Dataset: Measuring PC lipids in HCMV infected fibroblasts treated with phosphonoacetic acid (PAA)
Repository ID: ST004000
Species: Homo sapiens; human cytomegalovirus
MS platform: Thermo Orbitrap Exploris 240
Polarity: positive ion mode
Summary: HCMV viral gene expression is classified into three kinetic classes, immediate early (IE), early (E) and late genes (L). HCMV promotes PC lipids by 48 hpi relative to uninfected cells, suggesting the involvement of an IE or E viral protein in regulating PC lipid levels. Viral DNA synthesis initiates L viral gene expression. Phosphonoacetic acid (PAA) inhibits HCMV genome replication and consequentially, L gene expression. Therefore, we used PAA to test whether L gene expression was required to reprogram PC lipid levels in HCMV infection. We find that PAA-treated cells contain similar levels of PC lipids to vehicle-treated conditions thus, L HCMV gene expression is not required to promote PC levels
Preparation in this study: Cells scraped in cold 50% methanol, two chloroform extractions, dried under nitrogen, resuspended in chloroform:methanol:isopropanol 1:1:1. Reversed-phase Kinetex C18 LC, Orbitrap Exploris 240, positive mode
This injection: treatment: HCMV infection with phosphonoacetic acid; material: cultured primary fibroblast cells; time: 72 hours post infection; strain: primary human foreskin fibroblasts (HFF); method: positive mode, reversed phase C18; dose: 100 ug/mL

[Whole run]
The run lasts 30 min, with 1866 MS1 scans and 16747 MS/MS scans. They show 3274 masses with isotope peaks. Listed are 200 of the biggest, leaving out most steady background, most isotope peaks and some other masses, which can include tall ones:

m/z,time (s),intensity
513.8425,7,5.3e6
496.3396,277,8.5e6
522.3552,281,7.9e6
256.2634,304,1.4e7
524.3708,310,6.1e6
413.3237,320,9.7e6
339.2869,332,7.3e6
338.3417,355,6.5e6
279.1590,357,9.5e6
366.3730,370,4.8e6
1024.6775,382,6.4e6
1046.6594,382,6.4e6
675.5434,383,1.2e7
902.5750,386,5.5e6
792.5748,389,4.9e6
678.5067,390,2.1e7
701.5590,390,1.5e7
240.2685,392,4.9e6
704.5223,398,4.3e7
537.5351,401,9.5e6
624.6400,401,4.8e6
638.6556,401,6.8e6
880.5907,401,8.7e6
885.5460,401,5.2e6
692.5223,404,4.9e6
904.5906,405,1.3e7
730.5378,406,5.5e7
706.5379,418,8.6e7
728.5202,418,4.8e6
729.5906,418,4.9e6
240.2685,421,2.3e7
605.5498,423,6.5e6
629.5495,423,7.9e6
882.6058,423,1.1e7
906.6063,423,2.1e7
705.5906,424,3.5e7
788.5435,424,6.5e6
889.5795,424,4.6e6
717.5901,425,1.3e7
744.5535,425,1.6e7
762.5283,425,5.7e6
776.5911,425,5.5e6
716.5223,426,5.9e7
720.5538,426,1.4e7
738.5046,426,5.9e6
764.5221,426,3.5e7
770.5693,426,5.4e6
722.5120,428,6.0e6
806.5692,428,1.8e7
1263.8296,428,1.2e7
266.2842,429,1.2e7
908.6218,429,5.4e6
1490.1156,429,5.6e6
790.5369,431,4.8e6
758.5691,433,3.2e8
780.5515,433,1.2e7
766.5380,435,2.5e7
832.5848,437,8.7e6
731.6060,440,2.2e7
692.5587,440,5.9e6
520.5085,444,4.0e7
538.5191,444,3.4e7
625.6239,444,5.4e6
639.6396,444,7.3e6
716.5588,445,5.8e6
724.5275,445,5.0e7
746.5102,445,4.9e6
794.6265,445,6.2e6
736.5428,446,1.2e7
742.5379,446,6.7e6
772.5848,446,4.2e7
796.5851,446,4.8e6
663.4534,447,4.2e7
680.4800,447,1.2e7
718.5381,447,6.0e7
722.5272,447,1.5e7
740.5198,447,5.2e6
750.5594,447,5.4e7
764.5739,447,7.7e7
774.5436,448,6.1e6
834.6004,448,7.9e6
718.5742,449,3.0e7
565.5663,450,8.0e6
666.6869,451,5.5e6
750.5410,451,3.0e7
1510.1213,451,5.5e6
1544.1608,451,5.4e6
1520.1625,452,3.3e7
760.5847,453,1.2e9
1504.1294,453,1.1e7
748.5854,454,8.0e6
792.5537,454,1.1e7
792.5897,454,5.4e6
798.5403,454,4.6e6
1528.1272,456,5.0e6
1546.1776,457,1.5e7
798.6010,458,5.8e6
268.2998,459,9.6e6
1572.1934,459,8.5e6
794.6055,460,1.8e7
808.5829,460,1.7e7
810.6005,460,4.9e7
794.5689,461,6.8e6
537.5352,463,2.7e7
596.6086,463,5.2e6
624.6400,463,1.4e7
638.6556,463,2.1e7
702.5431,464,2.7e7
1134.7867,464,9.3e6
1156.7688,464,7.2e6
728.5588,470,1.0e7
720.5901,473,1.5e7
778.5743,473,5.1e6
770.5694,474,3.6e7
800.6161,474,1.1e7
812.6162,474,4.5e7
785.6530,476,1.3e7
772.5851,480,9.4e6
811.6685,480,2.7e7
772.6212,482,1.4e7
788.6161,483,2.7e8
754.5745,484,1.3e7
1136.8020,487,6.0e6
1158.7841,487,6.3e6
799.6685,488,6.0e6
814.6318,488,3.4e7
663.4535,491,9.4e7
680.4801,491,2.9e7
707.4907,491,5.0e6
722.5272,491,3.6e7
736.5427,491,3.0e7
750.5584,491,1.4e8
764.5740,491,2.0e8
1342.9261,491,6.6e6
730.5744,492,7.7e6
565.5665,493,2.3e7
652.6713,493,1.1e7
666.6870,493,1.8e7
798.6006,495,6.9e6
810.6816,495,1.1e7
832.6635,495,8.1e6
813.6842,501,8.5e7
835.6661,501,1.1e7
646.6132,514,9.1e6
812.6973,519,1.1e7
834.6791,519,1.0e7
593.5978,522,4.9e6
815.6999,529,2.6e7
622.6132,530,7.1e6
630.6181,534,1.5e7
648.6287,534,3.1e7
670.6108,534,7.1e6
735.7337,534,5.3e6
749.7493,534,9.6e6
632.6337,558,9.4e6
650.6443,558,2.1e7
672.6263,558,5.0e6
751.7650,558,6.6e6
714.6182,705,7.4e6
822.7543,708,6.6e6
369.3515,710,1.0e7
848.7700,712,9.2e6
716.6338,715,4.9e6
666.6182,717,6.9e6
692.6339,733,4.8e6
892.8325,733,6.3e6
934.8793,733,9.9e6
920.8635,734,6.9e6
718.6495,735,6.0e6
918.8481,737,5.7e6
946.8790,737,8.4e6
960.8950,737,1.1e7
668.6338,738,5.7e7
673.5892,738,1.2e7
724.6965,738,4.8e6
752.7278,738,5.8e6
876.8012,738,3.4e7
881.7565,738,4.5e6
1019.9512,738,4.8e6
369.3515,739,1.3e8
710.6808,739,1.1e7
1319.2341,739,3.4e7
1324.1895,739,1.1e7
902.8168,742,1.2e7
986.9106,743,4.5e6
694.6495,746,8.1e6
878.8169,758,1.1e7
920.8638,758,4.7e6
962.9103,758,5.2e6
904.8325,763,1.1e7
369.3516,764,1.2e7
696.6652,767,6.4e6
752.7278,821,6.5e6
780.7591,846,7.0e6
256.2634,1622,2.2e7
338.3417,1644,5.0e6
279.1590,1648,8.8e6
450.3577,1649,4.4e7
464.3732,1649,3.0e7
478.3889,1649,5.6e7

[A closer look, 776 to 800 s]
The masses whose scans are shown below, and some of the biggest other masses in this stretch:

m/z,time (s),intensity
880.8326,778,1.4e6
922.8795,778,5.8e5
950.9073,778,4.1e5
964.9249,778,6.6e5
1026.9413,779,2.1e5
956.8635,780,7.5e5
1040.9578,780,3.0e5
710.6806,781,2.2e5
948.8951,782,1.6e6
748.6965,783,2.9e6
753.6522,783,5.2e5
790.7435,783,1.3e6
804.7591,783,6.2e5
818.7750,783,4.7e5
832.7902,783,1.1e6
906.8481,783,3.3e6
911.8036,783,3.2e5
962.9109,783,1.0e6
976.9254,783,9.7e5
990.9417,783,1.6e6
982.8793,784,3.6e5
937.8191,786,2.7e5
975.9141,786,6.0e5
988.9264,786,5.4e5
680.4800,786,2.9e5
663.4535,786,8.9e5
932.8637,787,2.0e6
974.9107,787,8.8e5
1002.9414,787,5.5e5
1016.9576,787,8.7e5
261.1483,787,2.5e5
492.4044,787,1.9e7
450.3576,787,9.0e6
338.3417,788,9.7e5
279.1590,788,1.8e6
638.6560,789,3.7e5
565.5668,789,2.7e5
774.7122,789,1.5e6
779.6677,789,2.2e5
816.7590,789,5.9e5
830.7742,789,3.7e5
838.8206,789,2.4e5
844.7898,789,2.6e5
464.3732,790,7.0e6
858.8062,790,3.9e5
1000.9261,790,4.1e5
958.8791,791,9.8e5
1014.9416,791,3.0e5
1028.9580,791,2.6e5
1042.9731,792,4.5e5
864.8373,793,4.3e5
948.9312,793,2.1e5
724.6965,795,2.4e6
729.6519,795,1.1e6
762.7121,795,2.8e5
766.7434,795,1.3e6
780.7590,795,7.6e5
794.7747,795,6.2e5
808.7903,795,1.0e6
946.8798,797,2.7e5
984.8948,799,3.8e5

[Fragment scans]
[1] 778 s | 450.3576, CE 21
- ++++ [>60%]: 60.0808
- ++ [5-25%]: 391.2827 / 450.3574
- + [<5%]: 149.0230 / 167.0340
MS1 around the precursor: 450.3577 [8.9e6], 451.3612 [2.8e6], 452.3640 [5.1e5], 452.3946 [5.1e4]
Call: Ion formula C27H48NO4+; adduct and structure open.
Fragment ions: m/z 60.0808 C3H10N+; m/z 149.0230 C8H5O3+; m/z 450.3574 precursor

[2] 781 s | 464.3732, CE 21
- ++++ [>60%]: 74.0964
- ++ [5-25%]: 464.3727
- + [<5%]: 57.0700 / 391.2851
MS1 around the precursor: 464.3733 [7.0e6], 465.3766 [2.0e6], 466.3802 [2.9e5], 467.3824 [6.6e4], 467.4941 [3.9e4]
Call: Best ion formula, uncertain: C28H50NO4+.
Fragment ions: m/z 74.0964 C4H12N+; m/z 464.3727 precursor

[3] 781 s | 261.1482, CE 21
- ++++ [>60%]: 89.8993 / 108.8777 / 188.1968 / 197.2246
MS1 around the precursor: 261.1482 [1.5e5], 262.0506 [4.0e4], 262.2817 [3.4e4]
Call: Best ion formula, uncertain: C16H21O3+. This ion alone may not settle the call.

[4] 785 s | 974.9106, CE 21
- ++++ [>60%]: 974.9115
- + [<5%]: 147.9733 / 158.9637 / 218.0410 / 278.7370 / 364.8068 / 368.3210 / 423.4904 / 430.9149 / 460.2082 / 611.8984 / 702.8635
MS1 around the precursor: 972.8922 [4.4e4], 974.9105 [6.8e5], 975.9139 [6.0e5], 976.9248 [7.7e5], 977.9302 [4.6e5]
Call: Best ion formula, uncertain: C62H120NO6+. A better scan would help confirm this.

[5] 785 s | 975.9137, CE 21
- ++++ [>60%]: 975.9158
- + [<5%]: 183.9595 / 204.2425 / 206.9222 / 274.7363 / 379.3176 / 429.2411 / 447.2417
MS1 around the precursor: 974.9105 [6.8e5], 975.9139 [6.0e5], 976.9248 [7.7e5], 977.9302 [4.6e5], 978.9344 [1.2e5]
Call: Best ion formula, uncertain: C62H120NO6+. The selected precursor is its M+1 isotope peak.

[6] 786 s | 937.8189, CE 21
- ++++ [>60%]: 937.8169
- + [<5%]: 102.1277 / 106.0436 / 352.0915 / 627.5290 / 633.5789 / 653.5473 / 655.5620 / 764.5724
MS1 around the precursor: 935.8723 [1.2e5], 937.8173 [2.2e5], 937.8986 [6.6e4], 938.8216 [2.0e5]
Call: Best ion formula, uncertain: C59H110NaO6+.
Fragment ions: m/z 633.5789 C39H78NaO4+; m/z 653.5473 C41H74NaO4+; m/z 655.5620 C41H76NaO4+; m/z 937.8169 precursor

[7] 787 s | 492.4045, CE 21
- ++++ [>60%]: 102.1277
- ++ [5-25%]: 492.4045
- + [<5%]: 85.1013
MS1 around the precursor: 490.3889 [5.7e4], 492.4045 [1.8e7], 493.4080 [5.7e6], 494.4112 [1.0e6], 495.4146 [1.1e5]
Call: [M+H]+ of C30H53NO4; best candidate, uncertain: CCCCCCNC(=O)CCC(C)C1CCC2C3C(O)CC4CC(O)CCC4(C)C3CC(O)C12C.
Possible structures for C30H53NO4 [M+H]+ (probability): CCCCCCNC(=O)CCC(C)C1CCC2C3C(O)CC4CC(O)CCC4(C)C3CC(O)C12C 0.51; CCCCCCNC(=O)CCC(C)C1CCC2C3C(O)C(O)C4CC(O)CCC4(C)C3CCC12C (in silico) 0.04; other 0.45
Fragment ions: m/z 85.1013 C6H13+; m/z 102.1277 C6H16N+; m/z 492.4045 precursor

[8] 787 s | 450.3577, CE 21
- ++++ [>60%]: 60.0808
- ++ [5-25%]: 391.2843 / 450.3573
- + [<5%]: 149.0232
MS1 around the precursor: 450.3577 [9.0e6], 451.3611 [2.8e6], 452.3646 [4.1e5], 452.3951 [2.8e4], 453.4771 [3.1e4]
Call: Ion formula C27H48NO4+; adduct and structure open.
Fragment ions: m/z 60.0808 C3H10N+; m/z 149.0232 C8H5O3+; m/z 391.2843 C24H39O4+; m/z 450.3573 precursor

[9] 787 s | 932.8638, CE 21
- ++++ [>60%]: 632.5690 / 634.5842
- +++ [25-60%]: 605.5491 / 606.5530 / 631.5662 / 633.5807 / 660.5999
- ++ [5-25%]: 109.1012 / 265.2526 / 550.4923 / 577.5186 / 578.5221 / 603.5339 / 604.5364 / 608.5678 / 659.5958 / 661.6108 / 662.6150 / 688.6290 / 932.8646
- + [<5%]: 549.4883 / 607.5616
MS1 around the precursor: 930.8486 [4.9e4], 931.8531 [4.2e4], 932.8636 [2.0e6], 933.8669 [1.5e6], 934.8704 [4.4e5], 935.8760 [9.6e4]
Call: Level 3: TG 56:2 | C59H110O6 | [M+NH4]+. Sum composition; the individual chains are not resolved.
Fragment ions: m/z 109.1012 C8H13+; m/z 265.2526 C18H33O+; m/z 549.4883 C35H65O4+; m/z 577.5186 C37H69O4+; m/z 603.5339 C39H71O4+; m/z 605.5491 C39H73O4+; m/z 631.5662 C41H75O4+; m/z 633.5807 C41H77O4+; m/z 659.5958 C43H79O4+; m/z 932.8646 precursor

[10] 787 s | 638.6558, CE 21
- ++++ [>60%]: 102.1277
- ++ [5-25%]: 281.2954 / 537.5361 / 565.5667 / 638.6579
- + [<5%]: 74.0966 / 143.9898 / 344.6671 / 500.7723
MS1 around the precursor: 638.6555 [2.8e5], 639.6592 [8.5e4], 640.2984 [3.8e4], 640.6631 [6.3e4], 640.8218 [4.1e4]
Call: Tentative formulas, best first: C40H84N3O2+, score 0.58. Under C40H84N3O2+: assigned product ions: 565.5667 C36H73N2O2+, 537.5361 C34H69N2O2+, 281.2954 C18H37N2+, 102.1277 C6H16N+, 74.0966 C4H12N+. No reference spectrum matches.

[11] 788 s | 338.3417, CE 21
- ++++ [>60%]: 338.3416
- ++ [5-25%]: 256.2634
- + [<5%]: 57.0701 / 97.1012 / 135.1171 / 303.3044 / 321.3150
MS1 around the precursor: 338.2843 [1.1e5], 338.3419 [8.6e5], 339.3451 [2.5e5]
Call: C22H44NO+; most likely C22H43NO as [M+H]+. No structure assigned.
Possible structures for C22H43NO [M+H]+ (probability): N-cyclohexylhexadecanamide, CCCCCCCCCCCCCCCC(=O)NC1CCCCC1 0.11; other 0.89
Fragment ions: m/z 57.0701 C4H9+; m/z 97.1012 C7H13+; m/z 135.1171 C10H15+; m/z 256.2634 C16H34NO+; m/z 303.3044 C22H39+; m/z 321.3150 C22H41O+; m/z 338.3416 precursor

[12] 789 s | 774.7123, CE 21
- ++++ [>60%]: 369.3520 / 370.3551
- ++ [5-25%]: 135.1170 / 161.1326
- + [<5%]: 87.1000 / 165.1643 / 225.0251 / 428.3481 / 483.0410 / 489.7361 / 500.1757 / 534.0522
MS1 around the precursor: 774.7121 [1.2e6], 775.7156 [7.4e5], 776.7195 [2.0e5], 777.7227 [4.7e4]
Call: Tentatively the lipid CE 26:4 (C53H88O2, [M+NH4]+).
Fragment ions: m/z 135.1170 C10H15+; m/z 161.1326 C12H17+; m/z 165.1643 C12H21+; m/z 369.3520 C27H45+

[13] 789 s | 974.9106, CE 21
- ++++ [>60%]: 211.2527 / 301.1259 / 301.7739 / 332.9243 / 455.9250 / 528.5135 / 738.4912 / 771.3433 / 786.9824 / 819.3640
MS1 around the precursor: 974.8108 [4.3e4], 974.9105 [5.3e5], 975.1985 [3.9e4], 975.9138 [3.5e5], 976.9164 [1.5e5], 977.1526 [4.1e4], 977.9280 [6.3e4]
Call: Best ion formula, uncertain: C62H120NO6+. A better scan would help confirm this. Much of the strong signal is not assigned to this ion.

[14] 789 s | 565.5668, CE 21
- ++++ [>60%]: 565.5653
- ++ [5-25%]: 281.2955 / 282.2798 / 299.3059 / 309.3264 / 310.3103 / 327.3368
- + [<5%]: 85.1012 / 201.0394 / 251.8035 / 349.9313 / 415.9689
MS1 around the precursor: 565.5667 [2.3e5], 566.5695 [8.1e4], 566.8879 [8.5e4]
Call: Likely N-[2-(hexadecanoylamino)ethyl]octadecanamide, CCCCCCCCCCCCCCCCCC(=O)NCCNC(=O)CCCCCCCCCCCCCCC or a close isomer (C36H72N2O2, [M+H]+).
Fragment ions: m/z 85.1012 C6H13+; m/z 281.2955 C18H37N2+; m/z 282.2798 C18H36NO+; m/z 299.3059 C18H39N2O+; m/z 309.3264 C20H41N2+; m/z 310.3103 C20H40NO+; m/z 327.3368 C20H43N2O+; m/z 565.5653 precursor

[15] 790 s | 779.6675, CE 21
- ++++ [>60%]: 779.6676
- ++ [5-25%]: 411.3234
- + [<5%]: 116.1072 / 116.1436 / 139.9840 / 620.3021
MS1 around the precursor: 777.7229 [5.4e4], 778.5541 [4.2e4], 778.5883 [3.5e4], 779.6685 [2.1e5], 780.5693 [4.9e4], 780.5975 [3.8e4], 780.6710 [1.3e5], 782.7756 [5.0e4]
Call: Comes out with scan 12, and together they fit one molecule, C53H88O2, as [M+NH4]+ there and [M+Na]+ here. Tentatively the lipid CE 26:4 (C53H88O2, [M+Na]+). This ion alone may not settle the call.
Fragment ions: m/z 411.3234 C26H44NaO2+; m/z 779.6676 precursor

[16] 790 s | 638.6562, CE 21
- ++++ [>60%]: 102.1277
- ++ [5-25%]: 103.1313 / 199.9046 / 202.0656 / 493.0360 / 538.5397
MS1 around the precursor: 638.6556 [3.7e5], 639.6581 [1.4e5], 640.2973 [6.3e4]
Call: Tentative formulas, best first: C40H84N3O2+, score 0.10. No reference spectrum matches.

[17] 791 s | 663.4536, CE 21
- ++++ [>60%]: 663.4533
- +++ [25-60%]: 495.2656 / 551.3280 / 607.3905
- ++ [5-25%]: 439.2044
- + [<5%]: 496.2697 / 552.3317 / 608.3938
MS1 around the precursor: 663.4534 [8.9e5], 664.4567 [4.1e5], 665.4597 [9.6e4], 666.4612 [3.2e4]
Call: [M+H]+ of C42H63O4P, probably Tris(2,4-di-tert-butylphenyl)phosphate, CC(C)(C)c1ccc(OP(=O)(Oc2ccc(C(C)(C)C)cc2C(C)(C)C)Oc2ccc(C(C)(C)C)cc2C(C)(C)C)c(C(C)(C)C)c1. Class: Organic phosphoric acids and derivatives.
Possible structures for C42H63O4P [M+H]+ (probability): Tris(2,4-di-tert-butylphenyl)phosphate, CC(C)(C)c1ccc(OP(=O)(Oc2ccc(C(C)(C)C)cc2C(C)(C)C)Oc2ccc(C(C)(C)C)cc2C(C)(C)C)c(C(C)(C)C)c1 0.81; other 0.19
Fragment ions: m/z 439.2044 C26H32O4P+; m/z 495.2656 C30H40O4P+; m/z 551.3280 C34H48O4P+; m/z 607.3905 C38H56O4P+; m/z 663.4533 precursor

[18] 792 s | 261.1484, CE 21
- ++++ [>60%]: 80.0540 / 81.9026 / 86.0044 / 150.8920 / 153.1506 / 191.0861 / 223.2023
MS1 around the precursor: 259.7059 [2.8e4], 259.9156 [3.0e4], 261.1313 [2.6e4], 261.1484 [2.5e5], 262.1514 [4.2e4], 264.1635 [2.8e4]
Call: Best ion formula, uncertain: C16H21O3+. A better scan would help confirm this.

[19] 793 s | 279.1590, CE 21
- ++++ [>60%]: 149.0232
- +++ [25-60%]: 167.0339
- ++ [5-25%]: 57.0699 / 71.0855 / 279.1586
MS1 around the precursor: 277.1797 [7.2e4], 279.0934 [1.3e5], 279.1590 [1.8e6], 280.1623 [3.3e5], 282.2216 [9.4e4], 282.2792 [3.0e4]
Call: [M+H]+ of C16H22O4; best candidate, uncertain: MEHP, CCCCC(CC)COC(=O)c1ccccc1C(=O)O.
Possible structures for C16H22O4 [M+H]+ (probability): MEHP, CCCCC(CC)COC(=O)c1ccccc1C(=O)O 0.67; Octyl hydrogen phthalate, CCCCCCCCOC(=O)c1ccccc1C(=O)O 0.04; other 0.29
Fragment ions: m/z 57.0699 C4H9+; m/z 71.0855 C5H11+; m/z 149.0232 C8H5O3+; m/z 167.0339 C8H7O4+; m/z 279.1586 precursor

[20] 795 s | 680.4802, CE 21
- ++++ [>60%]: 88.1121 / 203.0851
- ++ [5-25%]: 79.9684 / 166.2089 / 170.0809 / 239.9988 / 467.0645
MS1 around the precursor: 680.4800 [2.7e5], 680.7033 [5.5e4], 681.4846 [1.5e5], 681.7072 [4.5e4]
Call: Ion formula C42H67NO4P+; adduct and structure open. This ion alone may not settle the call.
Fragment ions: m/z 203.0851 C16H11+

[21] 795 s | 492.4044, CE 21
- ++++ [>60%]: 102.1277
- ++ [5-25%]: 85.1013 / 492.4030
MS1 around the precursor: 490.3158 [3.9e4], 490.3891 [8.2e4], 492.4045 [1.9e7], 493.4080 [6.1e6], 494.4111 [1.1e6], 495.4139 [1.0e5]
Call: Best ion formula, uncertain: C30H54NO4+.
Fragment ions: m/z 85.1013 C6H13+; m/z 102.1277 C6H16N+; m/z 492.4030 precursor

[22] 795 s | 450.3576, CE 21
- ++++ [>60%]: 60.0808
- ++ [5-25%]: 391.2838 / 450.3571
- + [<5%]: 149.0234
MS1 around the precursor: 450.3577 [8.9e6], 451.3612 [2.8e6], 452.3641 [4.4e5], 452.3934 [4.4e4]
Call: Ion formula C27H48NO4+; adduct and structure open.
Fragment ions: m/z 60.0808 C3H10N+; m/z 391.2838 C24H39O4+; m/z 450.3571 precursor

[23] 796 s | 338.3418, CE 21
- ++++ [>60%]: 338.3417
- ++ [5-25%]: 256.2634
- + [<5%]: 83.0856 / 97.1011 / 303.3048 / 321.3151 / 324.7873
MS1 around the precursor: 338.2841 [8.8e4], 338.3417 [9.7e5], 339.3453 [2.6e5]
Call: C22H44NO+; most likely C22H43NO as [M+H]+. No structure assigned.
Possible structures for C22H43NO [M+H]+ (probability): N-cyclohexylhexadecanamide, CCCCCCCCCCCCCCCC(=O)NC1CCCCC1 0.11; other 0.89
Fragment ions: m/z 83.0856 C6H11+; m/z 97.1011 C7H13+; m/z 256.2634 C16H34NO+; m/z 303.3048 C22H39+; m/z 321.3151 C22H41O+; m/z 338.3417 precursor

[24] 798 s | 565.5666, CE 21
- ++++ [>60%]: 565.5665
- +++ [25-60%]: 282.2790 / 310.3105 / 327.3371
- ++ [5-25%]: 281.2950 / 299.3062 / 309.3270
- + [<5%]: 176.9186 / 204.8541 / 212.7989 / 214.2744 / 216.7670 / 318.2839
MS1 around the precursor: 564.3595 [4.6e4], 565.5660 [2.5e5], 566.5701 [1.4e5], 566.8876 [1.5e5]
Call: Likely N-[2-(hexadecanoylamino)ethyl]octadecanamide, CCCCCCCCCCCCCCCCCC(=O)NCCNC(=O)CCCCCCCCCCCCCCC or a close isomer (C36H72N2O2, [M+H]+).
Fragment ions: m/z 281.2950 C18H37N2+; m/z 282.2790 C18H36NO+; m/z 299.3062 C18H39N2O+; m/z 309.3270 C20H41N2+; m/z 310.3105 C20H40NO+; m/z 327.3371 C20H43N2O+; m/z 565.5665 precursor

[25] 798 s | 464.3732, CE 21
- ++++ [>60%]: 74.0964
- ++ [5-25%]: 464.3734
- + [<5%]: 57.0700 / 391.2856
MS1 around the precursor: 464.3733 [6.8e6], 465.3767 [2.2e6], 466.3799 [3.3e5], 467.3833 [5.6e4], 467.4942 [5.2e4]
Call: Best ion formula, uncertain: C28H50NO4+.
Fragment ions: m/z 74.0964 C4H12N+; m/z 464.3734 precursor

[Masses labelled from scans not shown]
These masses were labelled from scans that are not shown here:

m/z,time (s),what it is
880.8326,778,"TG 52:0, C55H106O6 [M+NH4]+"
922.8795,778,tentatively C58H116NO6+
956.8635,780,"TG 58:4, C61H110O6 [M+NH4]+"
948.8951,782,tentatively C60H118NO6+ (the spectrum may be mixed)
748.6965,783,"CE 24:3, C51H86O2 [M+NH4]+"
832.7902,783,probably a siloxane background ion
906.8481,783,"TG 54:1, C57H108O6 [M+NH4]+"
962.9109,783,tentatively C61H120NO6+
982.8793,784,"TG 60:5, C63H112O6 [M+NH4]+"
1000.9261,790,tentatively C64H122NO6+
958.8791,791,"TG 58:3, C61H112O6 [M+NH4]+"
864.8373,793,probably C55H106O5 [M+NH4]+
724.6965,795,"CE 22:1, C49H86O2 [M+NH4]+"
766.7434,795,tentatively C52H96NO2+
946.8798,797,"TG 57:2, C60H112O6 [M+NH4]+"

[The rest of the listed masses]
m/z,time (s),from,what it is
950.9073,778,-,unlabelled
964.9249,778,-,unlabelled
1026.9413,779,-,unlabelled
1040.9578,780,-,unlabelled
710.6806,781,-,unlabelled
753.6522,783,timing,probably [M+Na]+ of the molecule that gives 748.6965 (CE 24:3)
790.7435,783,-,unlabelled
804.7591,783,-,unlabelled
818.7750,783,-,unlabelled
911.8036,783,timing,probably [M+Na]+ of the molecule that gives 906.8481 (TG 54:1)
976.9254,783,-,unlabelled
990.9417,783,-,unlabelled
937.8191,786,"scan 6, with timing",probably [M+Na]+ of the molecule that gives 932.8637 (TG 56:2)
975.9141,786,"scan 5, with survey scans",probably an isotope peak of 974.9107
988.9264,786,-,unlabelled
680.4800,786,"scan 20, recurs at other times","probably C42H67NO4P+ (perhaps background, or a peak's tail)"
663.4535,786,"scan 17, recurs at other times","likely Tris(2,4-di-tert-butylphenyl)phosphate, C42H63O4P [M+H]+, usually a lab contaminant (perhaps background, or a peak's tail)"
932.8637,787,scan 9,"TG 56:2, C59H110O6 [M+NH4]+"
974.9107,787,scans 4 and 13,tentatively C62H120NO6+
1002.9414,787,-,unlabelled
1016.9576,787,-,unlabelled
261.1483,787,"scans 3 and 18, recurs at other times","tentatively C16H21O3+ (perhaps background, or a peak's tail)"
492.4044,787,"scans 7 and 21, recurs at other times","tentatively CCCCCCNC(=O)CCC(C)C1CCC2C3C(O)CC4CC(O)CCC4(C)C3CC(O)C12C, C30H53NO4 [M+H]+ (perhaps background, or a peak's tail)"
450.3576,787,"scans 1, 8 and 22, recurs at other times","C27H48NO4+ (perhaps background, or a peak's tail)"
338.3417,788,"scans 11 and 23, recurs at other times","probably C22H43NO [M+H]+ (perhaps background, or a peak's tail)"
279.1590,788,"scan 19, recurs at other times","tentatively MEHP, C16H22O4 [M+H]+, usually a lab contaminant (perhaps background, or a peak's tail)"
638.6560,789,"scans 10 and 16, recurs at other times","unlabelled (perhaps background, or a peak's tail)"
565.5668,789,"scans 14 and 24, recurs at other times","likely N-[2-(hexadecanoylamino)ethyl]octadecanamide or an isomer, C36H72N2O2 [M+H]+, usually a lab contaminant (perhaps background, or a peak's tail)"
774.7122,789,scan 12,"tentatively CE 26:4, C53H88O2 [M+NH4]+"
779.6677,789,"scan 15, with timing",probably [M+Na]+ of the molecule that gives 774.7122 (tentatively CE 26:4)
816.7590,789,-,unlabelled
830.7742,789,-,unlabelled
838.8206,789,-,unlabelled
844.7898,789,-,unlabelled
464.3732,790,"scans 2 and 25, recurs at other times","tentatively C28H50NO4+ (perhaps background, or a peak's tail)"
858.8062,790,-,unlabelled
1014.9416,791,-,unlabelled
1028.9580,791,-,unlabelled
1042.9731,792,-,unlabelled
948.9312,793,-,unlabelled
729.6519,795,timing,probably [M+Na]+ of the molecule that gives 724.6965 (CE 22:1)
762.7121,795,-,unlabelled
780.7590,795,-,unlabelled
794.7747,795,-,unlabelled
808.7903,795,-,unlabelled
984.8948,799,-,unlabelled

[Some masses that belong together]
- At 783 s, 2 masses probably come from one molecule, TG 54:1 (C57H108O6): 906.8481 [M+NH4]+ and 911.8036 [M+Na]+.
- At 783 s, 2 masses probably come from one molecule, CE 24:3 (C51H86O2): 748.6965 [M+NH4]+ and 753.6522 [M+Na]+.
- At 787 s, 2 masses probably come from one molecule, TG 56:2 (C59H110O6): 932.8637 [M+NH4]+ and 937.8191 [M+Na]+.
- At 789 s, 2 masses probably come from one molecule, tentatively CE 26:4 (C53H88O2): 774.7122 [M+NH4]+ and 779.6677 [M+Na]+.
- At 795 s, 2 masses probably come from one molecule, CE 22:1 (C49H86O2): 724.6965 [M+NH4]+ and 729.6519 [M+Na]+.